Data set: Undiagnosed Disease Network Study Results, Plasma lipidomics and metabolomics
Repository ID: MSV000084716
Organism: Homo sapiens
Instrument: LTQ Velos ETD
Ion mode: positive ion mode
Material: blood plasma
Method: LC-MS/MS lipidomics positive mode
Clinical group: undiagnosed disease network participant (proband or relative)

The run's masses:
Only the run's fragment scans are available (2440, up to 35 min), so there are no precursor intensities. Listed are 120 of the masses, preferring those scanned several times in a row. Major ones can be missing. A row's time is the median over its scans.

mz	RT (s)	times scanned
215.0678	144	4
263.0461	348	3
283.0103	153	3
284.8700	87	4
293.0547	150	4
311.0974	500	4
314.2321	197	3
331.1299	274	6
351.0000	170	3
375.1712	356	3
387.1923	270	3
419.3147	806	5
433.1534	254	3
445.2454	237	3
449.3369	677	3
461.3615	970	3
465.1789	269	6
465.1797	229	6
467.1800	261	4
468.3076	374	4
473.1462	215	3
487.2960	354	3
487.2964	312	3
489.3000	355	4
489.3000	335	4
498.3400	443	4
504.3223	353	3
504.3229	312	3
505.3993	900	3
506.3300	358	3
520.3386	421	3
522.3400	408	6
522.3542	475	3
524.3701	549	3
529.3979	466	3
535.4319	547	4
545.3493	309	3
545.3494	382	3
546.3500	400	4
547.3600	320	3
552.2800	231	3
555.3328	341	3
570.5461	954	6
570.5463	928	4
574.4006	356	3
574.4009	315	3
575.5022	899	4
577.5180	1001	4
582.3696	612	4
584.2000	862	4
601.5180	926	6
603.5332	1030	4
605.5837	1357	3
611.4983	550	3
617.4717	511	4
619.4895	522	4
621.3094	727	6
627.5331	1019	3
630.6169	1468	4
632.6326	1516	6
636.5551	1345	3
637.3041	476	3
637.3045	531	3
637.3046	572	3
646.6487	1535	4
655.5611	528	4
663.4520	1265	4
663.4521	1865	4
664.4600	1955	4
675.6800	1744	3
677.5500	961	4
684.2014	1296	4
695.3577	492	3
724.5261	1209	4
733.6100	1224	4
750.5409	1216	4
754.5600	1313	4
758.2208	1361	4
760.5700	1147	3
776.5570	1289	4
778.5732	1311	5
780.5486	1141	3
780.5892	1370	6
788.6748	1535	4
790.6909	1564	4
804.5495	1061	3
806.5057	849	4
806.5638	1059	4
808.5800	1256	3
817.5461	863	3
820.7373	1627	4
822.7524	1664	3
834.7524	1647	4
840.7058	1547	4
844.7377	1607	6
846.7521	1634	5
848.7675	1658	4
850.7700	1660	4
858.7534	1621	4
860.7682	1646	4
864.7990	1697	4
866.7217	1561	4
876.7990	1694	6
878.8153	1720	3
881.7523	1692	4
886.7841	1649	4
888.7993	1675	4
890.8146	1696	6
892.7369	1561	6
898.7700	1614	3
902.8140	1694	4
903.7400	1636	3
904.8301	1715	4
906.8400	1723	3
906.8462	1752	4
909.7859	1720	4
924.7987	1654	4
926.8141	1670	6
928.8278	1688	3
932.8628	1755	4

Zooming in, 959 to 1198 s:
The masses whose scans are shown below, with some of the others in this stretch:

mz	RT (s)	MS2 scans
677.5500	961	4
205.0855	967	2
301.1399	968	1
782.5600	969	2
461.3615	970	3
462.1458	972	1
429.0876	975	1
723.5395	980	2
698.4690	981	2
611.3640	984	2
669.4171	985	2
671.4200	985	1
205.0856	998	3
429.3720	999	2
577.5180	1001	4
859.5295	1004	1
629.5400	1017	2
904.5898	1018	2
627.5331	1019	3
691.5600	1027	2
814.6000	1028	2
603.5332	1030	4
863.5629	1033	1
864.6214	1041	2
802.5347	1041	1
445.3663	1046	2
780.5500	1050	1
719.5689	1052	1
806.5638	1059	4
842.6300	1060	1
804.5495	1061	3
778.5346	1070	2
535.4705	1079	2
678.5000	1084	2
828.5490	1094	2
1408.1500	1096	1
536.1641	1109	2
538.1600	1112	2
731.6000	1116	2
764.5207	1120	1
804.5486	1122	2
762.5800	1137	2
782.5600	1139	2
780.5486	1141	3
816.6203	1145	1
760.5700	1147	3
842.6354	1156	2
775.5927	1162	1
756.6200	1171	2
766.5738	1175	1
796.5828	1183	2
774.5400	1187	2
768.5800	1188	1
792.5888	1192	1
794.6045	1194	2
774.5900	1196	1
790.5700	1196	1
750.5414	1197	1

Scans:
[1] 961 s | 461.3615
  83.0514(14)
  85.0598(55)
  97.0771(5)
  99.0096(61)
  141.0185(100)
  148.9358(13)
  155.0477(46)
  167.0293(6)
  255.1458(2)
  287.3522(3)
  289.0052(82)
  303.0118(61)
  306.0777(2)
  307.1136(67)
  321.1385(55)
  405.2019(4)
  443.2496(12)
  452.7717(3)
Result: Tentative composition C29H49O4+. Some main peaks are unassigned, so the spectrum may be mixed.

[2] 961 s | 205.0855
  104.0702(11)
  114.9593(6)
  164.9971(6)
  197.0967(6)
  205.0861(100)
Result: Tentative composition C12H13O3+.

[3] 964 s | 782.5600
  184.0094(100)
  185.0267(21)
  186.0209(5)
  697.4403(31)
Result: Tentative composition C44H79NO8P+. What was isolated is the M+2 isotope of that ion.

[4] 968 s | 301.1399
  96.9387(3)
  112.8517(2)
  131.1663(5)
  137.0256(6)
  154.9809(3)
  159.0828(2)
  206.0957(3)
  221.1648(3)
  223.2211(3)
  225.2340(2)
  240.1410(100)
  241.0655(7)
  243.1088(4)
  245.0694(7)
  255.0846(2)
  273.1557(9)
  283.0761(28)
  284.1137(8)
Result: Ion formula C16H22NaO4+; adduct and structure open. Another ion of the same compound would help confirm this.

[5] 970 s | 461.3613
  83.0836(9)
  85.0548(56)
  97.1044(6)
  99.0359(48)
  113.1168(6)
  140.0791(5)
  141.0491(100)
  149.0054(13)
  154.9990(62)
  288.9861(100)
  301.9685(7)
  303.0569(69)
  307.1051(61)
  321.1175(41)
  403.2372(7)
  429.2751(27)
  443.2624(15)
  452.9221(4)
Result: Ion formula C29H49O4+; adduct and structure open. A better scan would help confirm this. Some main peaks are unassigned, so the spectrum may be mixed.

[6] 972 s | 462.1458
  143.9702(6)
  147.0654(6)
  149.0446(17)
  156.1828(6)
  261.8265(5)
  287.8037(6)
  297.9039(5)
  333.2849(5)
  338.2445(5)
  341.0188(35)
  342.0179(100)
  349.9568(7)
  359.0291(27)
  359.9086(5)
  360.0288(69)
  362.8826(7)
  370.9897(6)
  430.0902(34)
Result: Small ions: 149.0446 C5H9O5+, 147.0654 C6H11O4+. No formula scored well. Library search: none.

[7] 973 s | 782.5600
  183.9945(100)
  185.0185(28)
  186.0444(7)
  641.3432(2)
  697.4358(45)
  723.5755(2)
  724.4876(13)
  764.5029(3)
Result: Tentatively the lipid PC 36:5 (C44H78NO8P, [M+H]+). What was isolated is the M+2 isotope of that ion.

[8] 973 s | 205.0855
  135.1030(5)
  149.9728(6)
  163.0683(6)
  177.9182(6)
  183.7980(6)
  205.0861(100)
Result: Tentative composition C12H13O3+.

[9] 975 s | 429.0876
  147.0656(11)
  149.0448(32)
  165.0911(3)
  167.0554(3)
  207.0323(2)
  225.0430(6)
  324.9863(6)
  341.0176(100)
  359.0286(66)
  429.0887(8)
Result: Reads as siloxane background ion.

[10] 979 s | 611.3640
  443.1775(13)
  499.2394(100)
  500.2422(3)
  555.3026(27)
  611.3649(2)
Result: Tentative composition C40H52O3P+. Class: Benzene and substituted derivatives.
Chance of each structure for C40H51O3P [M+H]+: CC(C)(C)c1ccc(OP(Oc2ccc(-c3ccccc3)cc2)Oc2ccc(C(C)(C)C)cc2C(C)(C)C)c(C(C)(C)C)c1 (in silico), p=0.10; none of these, p=0.90
Assigned peaks: 611.3649: C40H52O3P+ (precursor); 555.3026: C36H44O3P+ (C4H8 lost); 499.2394: C32H36O3P+ (C8H16 lost); 443.1775: C28H28O3P+ (C12H24 lost)

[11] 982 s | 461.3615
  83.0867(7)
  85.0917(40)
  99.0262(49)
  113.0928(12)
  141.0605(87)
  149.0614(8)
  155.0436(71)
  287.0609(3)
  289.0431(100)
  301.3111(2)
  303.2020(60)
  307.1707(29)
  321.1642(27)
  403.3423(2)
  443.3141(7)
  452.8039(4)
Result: Tentative composition C29H49O4+. A better scan would help confirm this. Some main peaks are unassigned, so the spectrum may be mixed.

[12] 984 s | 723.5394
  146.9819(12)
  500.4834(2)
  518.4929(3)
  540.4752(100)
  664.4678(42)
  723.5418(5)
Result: Tentatively the lipid SM 34:2;O2 (C39H77N2O6P, [M+Na]+).
Assigned peaks: 723.5418: C39H77N2NaO6P+ (precursor); 664.4678: C36H68NNaO6P+ (C3H9N lost); 146.9819: C2H5NaO4P+

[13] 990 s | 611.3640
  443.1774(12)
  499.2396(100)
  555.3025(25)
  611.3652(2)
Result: Tentative composition C40H52O3P+. Class: Benzene and substituted derivatives.
Chance of each structure for C40H51O3P [M+H]+: CC(C)(C)c1ccc(OP(Oc2ccc(-c3ccccc3)cc2)Oc2ccc(C(C)(C)C)cc2C(C)(C)C)c(C(C)(C)C)c1 (in silico), p=0.10; none of these, p=0.90
Assigned peaks: 611.3652: C40H52O3P+ (precursor); 555.3025: C36H44O3P+ (C4H8 lost); 499.2396: C32H36O3P+ (C8H16 lost); 443.1774: C28H28O3P+ (C12H24 lost)

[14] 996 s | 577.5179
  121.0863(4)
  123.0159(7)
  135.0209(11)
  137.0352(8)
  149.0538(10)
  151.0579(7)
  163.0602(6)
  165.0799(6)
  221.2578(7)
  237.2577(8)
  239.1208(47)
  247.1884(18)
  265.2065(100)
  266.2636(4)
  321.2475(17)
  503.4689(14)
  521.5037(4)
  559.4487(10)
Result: Ion formula C37H69O4+; adduct and structure open. A better scan would help confirm this. Some main peaks are unassigned, so the spectrum may be mixed.

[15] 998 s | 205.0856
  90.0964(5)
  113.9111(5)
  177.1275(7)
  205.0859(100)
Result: Tentative composition C12H13O3+.

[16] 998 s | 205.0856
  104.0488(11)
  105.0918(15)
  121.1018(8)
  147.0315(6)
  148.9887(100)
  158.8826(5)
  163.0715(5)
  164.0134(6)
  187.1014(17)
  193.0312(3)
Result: Tentative composition C12H13O3+. A better scan would help confirm this. Some main peaks are unassigned, so the spectrum may be mixed.

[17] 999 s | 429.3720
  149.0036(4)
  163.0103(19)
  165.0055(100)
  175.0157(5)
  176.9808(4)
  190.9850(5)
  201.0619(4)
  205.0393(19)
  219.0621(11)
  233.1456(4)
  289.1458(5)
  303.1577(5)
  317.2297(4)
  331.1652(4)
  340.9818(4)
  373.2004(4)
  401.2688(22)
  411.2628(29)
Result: Ion formula C29H49O2+; adduct and structure open. A better scan would help confirm this. Some main peaks are unassigned, so the spectrum may be mixed.

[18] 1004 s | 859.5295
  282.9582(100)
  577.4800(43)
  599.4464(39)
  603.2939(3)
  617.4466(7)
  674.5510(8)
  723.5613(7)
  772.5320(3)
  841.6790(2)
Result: Tentative composition C43H81NaO13P+. A better scan would help confirm this.

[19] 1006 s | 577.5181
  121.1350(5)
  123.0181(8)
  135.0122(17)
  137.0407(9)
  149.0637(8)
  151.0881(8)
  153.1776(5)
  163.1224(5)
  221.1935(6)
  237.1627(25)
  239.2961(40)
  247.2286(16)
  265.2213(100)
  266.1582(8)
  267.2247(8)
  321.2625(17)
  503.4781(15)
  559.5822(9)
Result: Ion formula C37H69O4+; adduct and structure open. A better scan would help confirm this.

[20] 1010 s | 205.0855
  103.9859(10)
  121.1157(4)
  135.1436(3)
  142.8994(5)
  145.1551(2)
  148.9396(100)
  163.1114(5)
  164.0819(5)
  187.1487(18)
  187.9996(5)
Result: Ion formula C12H13O3+; adduct and structure open. A better scan would help confirm this. Some main peaks are unassigned, so the spectrum may be mixed.

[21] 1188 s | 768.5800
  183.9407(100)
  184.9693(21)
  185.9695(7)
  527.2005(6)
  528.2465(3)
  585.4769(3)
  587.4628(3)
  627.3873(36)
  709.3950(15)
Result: Tentative composition C44H81NO7P+. What was isolated is the M+2 isotope of that ion.

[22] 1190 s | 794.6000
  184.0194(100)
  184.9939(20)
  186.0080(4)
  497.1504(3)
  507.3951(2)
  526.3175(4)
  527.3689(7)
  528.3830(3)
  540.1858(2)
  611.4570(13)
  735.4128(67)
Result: Tentative composition C46H85NO7P+. A better scan would help confirm this. Some main peaks are unassigned, so the spectrum may be mixed.

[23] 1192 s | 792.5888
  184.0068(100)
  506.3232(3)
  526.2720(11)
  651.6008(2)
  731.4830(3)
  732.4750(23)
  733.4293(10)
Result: Tentative composition C46H83NO7P+.

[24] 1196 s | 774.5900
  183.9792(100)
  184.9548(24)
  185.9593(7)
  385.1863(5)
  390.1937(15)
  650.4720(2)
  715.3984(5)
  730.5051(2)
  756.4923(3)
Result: Tentative composition C43H83NO8P+.

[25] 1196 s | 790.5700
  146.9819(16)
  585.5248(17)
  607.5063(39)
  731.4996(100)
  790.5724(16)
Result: Likely formula C44H82NO7P ([M+Na]+, ion C44H82NNaO7P+).
Assigned peaks: 790.5724: C44H82NNaO7P+ (precursor); 731.4996: C41H73NaO7P+ (C3H9N lost); 585.5248: C39H69O3+; 146.9819: C2H5NaO4P+

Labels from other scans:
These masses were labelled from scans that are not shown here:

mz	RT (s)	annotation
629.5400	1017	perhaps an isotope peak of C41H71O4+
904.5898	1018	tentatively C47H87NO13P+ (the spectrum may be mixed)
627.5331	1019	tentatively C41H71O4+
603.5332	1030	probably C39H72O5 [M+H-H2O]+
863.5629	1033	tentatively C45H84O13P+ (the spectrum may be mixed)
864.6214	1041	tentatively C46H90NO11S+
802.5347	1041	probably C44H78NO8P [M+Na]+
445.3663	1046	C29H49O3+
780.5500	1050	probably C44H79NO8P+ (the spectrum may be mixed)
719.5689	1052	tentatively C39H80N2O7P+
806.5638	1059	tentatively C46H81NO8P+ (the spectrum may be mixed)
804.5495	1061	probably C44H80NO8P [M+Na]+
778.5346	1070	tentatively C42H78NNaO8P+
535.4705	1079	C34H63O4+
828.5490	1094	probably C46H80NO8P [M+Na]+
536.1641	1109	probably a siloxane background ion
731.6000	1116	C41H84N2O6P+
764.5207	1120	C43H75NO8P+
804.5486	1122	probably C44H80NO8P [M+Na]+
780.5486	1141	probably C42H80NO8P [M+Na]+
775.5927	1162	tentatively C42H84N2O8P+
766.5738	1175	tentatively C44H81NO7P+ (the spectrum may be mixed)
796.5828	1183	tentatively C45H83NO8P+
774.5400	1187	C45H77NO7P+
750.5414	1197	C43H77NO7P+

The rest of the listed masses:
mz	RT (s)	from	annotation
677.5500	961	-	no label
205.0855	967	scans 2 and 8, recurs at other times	tentatively C12H13O3+ (perhaps background, or a peak's tail)
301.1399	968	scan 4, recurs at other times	probably C16H22NaO4+ (perhaps background, or a peak's tail)
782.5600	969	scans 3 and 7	perhaps an isotope peak of C44H79NO8P+
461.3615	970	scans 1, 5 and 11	tentatively C29H49O4+ (the spectrum may be mixed)
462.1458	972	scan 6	no label
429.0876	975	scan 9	probably a siloxane background ion
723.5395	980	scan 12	tentatively SM 34:2;O2, C39H77N2O6P [M+Na]+
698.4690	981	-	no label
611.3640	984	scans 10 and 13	tentatively C40H52O3P+
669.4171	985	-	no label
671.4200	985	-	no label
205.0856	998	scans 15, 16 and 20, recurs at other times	tentatively C12H13O3+ (perhaps background, or a peak's tail)
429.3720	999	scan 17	probably C29H49O2+ (the spectrum may be mixed)
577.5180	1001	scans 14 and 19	probably C37H69O4+ (the spectrum may be mixed)
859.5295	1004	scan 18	tentatively C43H81NaO13P+
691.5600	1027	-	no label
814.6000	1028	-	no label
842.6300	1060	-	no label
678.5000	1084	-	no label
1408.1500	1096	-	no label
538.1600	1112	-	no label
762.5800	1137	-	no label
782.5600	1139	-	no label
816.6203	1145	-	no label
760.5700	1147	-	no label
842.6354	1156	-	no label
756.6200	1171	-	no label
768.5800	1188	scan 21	perhaps an isotope peak of C44H81NO7P+
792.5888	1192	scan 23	tentatively C46H83NO7P+
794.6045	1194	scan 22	tentatively C46H85NO7P+ (the spectrum may be mixed)
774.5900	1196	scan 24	perhaps an isotope peak of C43H83NO8P+
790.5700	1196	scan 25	probably C44H82NO7P [M+Na]+